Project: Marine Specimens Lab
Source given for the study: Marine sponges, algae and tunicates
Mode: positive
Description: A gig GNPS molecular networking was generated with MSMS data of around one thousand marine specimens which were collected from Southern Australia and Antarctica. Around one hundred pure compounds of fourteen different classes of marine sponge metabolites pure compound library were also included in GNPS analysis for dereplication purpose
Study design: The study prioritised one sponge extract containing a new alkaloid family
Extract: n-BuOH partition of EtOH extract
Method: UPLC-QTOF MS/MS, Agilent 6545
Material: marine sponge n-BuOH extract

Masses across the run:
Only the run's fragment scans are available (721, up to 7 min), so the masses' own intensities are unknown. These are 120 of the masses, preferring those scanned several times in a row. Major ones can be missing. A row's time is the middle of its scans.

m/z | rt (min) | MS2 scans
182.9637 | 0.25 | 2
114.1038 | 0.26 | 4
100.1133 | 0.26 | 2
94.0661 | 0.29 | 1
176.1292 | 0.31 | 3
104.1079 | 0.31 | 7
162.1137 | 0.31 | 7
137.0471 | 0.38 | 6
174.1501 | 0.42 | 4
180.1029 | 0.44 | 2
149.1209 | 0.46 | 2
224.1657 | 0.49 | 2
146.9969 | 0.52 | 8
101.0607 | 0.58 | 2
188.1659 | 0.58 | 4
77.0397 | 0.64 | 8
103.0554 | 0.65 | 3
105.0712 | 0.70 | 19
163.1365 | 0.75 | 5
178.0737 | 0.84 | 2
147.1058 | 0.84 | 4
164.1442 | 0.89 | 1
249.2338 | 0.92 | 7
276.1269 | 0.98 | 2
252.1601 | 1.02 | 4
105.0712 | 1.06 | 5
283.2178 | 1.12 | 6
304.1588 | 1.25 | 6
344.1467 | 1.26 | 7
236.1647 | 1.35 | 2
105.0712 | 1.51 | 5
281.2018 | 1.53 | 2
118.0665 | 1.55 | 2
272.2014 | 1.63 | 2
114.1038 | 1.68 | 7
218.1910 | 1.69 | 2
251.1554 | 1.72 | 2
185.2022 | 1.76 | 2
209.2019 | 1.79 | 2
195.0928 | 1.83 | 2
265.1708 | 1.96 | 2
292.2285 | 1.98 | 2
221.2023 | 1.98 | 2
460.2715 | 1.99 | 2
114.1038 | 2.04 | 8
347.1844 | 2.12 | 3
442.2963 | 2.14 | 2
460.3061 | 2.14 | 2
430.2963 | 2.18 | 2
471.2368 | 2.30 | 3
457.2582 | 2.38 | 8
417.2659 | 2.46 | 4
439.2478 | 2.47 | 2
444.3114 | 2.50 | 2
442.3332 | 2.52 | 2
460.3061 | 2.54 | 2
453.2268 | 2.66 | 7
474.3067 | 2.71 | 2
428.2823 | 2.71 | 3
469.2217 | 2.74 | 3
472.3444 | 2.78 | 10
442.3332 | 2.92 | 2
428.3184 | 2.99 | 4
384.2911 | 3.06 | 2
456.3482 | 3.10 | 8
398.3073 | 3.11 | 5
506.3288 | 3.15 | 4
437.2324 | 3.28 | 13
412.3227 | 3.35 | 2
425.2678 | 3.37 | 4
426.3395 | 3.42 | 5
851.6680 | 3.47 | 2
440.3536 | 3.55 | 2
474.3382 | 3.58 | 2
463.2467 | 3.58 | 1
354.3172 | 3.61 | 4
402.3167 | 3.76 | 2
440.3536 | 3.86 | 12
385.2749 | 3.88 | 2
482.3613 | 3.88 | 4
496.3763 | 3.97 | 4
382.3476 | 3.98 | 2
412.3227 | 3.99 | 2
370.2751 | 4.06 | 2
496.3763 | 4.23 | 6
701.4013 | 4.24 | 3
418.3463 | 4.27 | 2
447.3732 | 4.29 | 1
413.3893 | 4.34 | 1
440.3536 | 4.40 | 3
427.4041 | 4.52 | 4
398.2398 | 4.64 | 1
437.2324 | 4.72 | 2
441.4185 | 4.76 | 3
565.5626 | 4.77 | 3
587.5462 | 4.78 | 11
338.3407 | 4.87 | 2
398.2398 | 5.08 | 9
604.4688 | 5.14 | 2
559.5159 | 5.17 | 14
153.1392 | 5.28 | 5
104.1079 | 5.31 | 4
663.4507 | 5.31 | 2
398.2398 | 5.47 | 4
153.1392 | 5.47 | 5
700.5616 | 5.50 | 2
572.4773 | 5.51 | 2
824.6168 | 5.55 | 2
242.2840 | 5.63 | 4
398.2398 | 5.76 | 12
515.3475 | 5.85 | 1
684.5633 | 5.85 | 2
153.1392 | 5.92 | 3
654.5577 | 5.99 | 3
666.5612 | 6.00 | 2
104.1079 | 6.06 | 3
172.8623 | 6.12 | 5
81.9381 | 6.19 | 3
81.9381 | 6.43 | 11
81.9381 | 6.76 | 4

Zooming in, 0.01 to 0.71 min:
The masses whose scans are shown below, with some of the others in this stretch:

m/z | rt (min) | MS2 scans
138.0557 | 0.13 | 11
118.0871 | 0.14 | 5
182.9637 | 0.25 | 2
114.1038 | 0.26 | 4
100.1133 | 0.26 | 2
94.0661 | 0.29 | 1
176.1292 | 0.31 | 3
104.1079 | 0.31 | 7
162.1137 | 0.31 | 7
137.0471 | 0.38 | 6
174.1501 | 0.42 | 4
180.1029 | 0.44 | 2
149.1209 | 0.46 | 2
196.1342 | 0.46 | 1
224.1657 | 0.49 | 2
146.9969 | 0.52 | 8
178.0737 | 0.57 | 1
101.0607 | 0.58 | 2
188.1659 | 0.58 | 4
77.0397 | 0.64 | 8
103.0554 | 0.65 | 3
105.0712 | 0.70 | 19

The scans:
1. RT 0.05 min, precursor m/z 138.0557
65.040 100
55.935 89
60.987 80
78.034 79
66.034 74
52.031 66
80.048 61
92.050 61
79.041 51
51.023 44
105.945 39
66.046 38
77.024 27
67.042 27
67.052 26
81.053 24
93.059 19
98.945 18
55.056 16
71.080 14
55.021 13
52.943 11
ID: Ion formula C7H8NO2+; adduct and structure open. Class: Pyridines and derivatives.
Peaks: 51.023 C4H3+ | 65.040 C5H5+ | 66.034 C4H4N+ | 78.034 C5H4N+ | 80.048 C5H6N+ | 92.050 C6H6N+

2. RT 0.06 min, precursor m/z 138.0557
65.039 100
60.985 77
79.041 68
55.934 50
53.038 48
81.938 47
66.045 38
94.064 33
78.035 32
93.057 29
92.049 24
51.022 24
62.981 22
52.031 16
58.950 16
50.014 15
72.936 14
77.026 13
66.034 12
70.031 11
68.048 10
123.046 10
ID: Ion formula C7H8NO2+; adduct and structure open. Class: Pyridines and derivatives.
Peaks: 51.022 C4H3+ | 53.038 C4H5+ | 65.039 C5H5+ | 66.034 C4H4N+ | 78.035 C5H4N+ | 92.049 C6H6N+ | 94.064 C6H8N+

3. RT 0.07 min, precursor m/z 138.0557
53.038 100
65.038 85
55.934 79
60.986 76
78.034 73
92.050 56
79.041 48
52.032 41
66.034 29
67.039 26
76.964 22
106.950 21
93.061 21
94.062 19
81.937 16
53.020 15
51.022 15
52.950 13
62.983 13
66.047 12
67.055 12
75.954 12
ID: Ion formula C7H8NO2+; adduct and structure open. Class: Pyridines and derivatives.
Peaks: 51.022 C4H3+ | 53.038 C4H5+ | 65.038 C5H5+ | 66.034 C4H4N+ | 67.055 C5H7+ | 78.034 C5H4N+ | 92.050 C6H6N+

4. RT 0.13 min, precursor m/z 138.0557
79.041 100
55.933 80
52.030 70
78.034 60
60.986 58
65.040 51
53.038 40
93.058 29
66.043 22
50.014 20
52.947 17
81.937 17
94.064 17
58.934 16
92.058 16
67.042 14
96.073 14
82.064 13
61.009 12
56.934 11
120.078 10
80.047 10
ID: Ion formula C7H8NO2+; adduct and structure open.
Peaks: 53.038 C4H5+ | 65.040 C5H5+ | 78.034 C5H4N+ | 82.064 C5H8N+ | 94.064 C6H8N+

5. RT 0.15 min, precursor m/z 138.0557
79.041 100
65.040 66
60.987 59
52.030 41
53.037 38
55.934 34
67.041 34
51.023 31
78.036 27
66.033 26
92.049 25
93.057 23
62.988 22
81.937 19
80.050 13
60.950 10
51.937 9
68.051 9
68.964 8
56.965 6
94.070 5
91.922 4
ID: Ion formula C7H8NO2+; adduct and structure open. Class: Pyridines and derivatives.
Peaks: 51.023 C4H3+ | 53.037 C4H5+ | 65.040 C5H5+ | 66.033 C4H4N+ | 80.050 C5H6N+ | 92.049 C6H6N+

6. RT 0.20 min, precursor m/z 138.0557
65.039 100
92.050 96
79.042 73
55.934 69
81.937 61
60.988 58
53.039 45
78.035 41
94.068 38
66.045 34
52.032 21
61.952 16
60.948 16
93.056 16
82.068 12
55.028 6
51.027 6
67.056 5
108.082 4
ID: Ion formula C7H8NO2+; adduct and structure open. Class: Pyridines and derivatives.
Peaks: 53.039 C4H5+ | 65.039 C5H5+ | 67.056 C5H7+ | 78.035 C5H4N+ | 92.050 C6H6N+

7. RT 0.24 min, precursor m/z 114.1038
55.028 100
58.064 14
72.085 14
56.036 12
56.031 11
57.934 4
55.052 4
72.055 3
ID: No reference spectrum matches. Formula: undetermined. By mass alone: 55.028 C2H3N2+.

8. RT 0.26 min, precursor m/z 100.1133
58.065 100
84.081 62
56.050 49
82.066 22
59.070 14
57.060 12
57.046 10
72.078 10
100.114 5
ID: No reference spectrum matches. Formula: undetermined. By mass alone: 84.081 C5H10N+, 58.065 C3H8N+, 56.050 C3H6N+. Possible markers: 84.081 (lysine or pipecolate immonium).

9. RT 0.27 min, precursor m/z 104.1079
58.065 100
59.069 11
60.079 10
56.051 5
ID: Ion formula C5H14NO+; adduct and structure open. Class: Organonitrogen compounds.
Peaks: 58.065 C3H8N+ | 60.079 C3H10N+

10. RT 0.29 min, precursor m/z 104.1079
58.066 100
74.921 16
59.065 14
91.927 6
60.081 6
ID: Ion formula C5H14NO+; adduct and structure open. Class: Organonitrogen compounds.
Peaks: 58.066 C3H8N+ | 60.081 C3H10N+

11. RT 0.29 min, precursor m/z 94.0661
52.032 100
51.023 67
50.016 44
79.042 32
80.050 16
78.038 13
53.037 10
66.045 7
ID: Likely formula C6H7N ([M+H]+, ion C6H8N+).
Peaks: 51.023 C4H3+ | 80.050 C5H6N+
Ranked candidates for C6H7N [M+H]+: 2-Methylpyridine, Cc1ccccn1, p=0.21 | Aniline, Nc1ccccc1, p=0.11 | 3-Methylpyridine, Cc1cccnc1, p=0.07 | 4-Methylpyridine, Cc1ccncc1, p=0.04 | something else, p=0.57

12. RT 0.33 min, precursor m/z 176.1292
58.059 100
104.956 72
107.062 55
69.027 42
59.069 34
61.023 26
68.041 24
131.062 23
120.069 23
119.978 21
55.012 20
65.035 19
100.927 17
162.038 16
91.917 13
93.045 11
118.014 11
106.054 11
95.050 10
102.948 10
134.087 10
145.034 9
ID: Best ion formula, uncertain: C8H18NO3+. A better scan would help confirm this. Much of the strong signal is not assigned to this ion.

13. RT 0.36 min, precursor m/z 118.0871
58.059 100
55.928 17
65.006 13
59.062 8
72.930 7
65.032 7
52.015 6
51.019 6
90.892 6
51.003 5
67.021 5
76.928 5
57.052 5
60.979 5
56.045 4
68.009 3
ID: Ion formula C5H12NO2+; adduct and structure open. Much of the strong signal is not assigned to this ion.

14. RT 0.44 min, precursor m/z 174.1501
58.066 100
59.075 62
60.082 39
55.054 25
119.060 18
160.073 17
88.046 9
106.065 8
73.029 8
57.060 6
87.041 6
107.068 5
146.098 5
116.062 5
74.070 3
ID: Best ion formula, uncertain: C9H20NO2+. A better scan would help confirm this.
Peaks: 55.054 C4H7+ | 58.066 C3H8N+ | 60.082 C3H10N+ | 73.029 C3H5O2+

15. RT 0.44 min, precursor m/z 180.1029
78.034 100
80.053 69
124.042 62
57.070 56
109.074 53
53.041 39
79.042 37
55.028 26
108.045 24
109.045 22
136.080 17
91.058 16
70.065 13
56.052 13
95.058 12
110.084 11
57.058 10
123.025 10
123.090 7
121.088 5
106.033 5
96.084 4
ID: Ion formula C10H14NO2+; adduct and structure open. A better scan would help confirm this. Much of the strong signal is not assigned to this ion.

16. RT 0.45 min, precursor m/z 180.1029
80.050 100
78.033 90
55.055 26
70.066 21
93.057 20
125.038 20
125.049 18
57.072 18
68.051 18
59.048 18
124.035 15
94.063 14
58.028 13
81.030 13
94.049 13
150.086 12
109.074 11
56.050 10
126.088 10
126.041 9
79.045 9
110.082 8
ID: Best ion formula, uncertain: C10H14NO2+.
Peaks: 55.055 C4H7+ | 56.050 C3H6N+ | 58.028 C2H4NO+ | 59.048 C3H7O+ | 70.066 C4H8N+ | 78.033 C5H4N+ | 80.050 C5H6N+

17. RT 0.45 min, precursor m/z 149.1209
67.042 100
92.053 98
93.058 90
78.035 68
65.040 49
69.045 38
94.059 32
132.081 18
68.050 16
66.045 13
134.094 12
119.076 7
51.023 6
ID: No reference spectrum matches. Formula: undetermined. Mass differences fit C4H8 to 93.058.

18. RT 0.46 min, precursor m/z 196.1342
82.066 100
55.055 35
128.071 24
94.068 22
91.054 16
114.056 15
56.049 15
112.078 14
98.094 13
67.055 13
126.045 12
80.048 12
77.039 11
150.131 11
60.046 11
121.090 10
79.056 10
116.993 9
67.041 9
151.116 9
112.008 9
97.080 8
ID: Best ion formula, uncertain: C11H18NO2+.
Peaks: 55.055 C4H7+ | 56.049 C3H6N+ | 67.055 C5H7+ | 77.039 C6H5+ | 80.048 C5H6N+ | 82.066 C5H8N+ | 91.054 C7H7+ | 114.056 C5H8NO2+ | 128.071 C6H10NO2+

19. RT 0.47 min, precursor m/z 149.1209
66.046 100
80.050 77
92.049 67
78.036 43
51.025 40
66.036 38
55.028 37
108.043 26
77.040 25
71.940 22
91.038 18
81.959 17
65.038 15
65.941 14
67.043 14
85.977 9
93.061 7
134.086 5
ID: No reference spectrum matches. Formula: undetermined. By mass alone: 92.049 C6H6N+, 80.050 C5H6N+, 77.040 C6H5+.

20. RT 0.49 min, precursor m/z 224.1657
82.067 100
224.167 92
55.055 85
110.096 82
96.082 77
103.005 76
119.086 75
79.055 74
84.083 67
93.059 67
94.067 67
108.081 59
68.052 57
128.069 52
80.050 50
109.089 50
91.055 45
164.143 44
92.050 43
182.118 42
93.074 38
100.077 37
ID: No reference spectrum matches. Formula: undetermined. Mass differences fit C3H6 to 182.118. By mass alone: 119.086 C9H11+, 108.081 C7H10N+, 96.082 C6H10N+, 92.050 C6H6N+, 91.055 C7H7+, 80.050 C5H6N+, 79.055 C6H7+, 55.055 C4H7+. Possible markers: 91.055 (benzyl or tropylium).

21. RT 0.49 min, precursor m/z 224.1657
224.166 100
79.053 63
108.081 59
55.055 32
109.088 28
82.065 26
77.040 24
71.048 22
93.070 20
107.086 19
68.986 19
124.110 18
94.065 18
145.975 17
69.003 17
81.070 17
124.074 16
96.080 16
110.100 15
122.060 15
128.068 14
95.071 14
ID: Best ion formula, uncertain: C13H22NO2+. A better scan would help confirm this.
Peaks: 55.055 C4H7+ | 71.048 C4H7O+ | 77.040 C6H5+ | 79.053 C6H7+ | 81.070 C6H9+ | 82.065 C5H8N+ | 93.070 C7H9+ | 94.065 C6H8N+ | 96.080 C6H10N+ | 107.086 C8H11+ | 108.081 C7H10N+ | 122.060 C7H8NO+ | 224.166 C13H22NO2+ (precursor)

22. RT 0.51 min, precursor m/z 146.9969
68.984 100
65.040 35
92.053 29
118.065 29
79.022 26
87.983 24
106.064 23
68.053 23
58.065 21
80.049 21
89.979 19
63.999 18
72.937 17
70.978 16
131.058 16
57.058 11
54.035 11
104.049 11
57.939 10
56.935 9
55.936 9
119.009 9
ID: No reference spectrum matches. Formula: undetermined. By mass alone: 54.035 C3H4N+.

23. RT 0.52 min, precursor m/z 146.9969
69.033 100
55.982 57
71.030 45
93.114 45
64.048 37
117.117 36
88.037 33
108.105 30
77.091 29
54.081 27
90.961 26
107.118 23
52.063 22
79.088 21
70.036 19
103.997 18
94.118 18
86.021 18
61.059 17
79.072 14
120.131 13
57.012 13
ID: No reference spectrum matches. Formula: undetermined.

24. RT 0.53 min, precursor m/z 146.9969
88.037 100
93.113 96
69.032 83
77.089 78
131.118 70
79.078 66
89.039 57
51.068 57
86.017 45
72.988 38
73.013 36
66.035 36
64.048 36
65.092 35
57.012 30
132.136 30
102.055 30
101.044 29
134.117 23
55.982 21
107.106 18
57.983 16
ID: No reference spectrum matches. Formula: undetermined. By mass alone: 66.035 C4H4N+.

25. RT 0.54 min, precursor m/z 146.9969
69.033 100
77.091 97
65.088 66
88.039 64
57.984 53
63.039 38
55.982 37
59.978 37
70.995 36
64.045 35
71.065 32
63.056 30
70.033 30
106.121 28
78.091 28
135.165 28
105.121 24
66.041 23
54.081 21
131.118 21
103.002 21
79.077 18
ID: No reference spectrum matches. Formula: undetermined.

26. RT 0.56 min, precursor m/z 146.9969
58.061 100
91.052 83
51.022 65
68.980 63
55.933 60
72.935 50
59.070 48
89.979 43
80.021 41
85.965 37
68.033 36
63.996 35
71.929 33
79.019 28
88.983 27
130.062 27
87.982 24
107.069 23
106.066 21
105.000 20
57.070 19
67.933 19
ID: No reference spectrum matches. Formula: undetermined. Mass differences fit C3H9NO2 to 55.933.

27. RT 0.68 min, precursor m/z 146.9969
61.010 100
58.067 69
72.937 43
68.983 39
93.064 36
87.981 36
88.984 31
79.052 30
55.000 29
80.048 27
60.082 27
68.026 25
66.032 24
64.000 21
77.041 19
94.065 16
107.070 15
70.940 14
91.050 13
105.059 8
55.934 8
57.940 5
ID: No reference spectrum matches. Formula: undetermined.

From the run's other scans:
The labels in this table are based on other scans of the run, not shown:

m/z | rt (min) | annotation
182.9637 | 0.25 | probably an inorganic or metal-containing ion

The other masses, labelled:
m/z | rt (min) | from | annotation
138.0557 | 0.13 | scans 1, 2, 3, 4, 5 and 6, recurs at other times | C7H8NO2+ (perhaps background, or a peak's tail)
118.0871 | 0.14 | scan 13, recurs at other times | probably C5H12NO2+ (the spectrum may be mixed) (perhaps background, or a peak's tail)
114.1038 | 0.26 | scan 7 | no label
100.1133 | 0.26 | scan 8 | no label
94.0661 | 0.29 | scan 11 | probably C6H7N [M+H]+
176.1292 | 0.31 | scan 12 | tentatively C8H18NO3+ (the spectrum may be mixed)
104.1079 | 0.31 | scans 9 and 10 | C5H14NO+
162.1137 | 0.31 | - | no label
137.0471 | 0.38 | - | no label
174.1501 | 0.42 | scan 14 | tentatively C9H20NO2+
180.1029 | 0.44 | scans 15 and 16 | probably C10H14NO2+ (the spectrum may be mixed)
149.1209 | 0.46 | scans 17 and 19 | no label
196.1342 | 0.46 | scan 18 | tentatively C11H18NO2+
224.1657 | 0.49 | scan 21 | tentatively C13H22NO2+
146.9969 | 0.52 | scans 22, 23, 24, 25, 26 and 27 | no label
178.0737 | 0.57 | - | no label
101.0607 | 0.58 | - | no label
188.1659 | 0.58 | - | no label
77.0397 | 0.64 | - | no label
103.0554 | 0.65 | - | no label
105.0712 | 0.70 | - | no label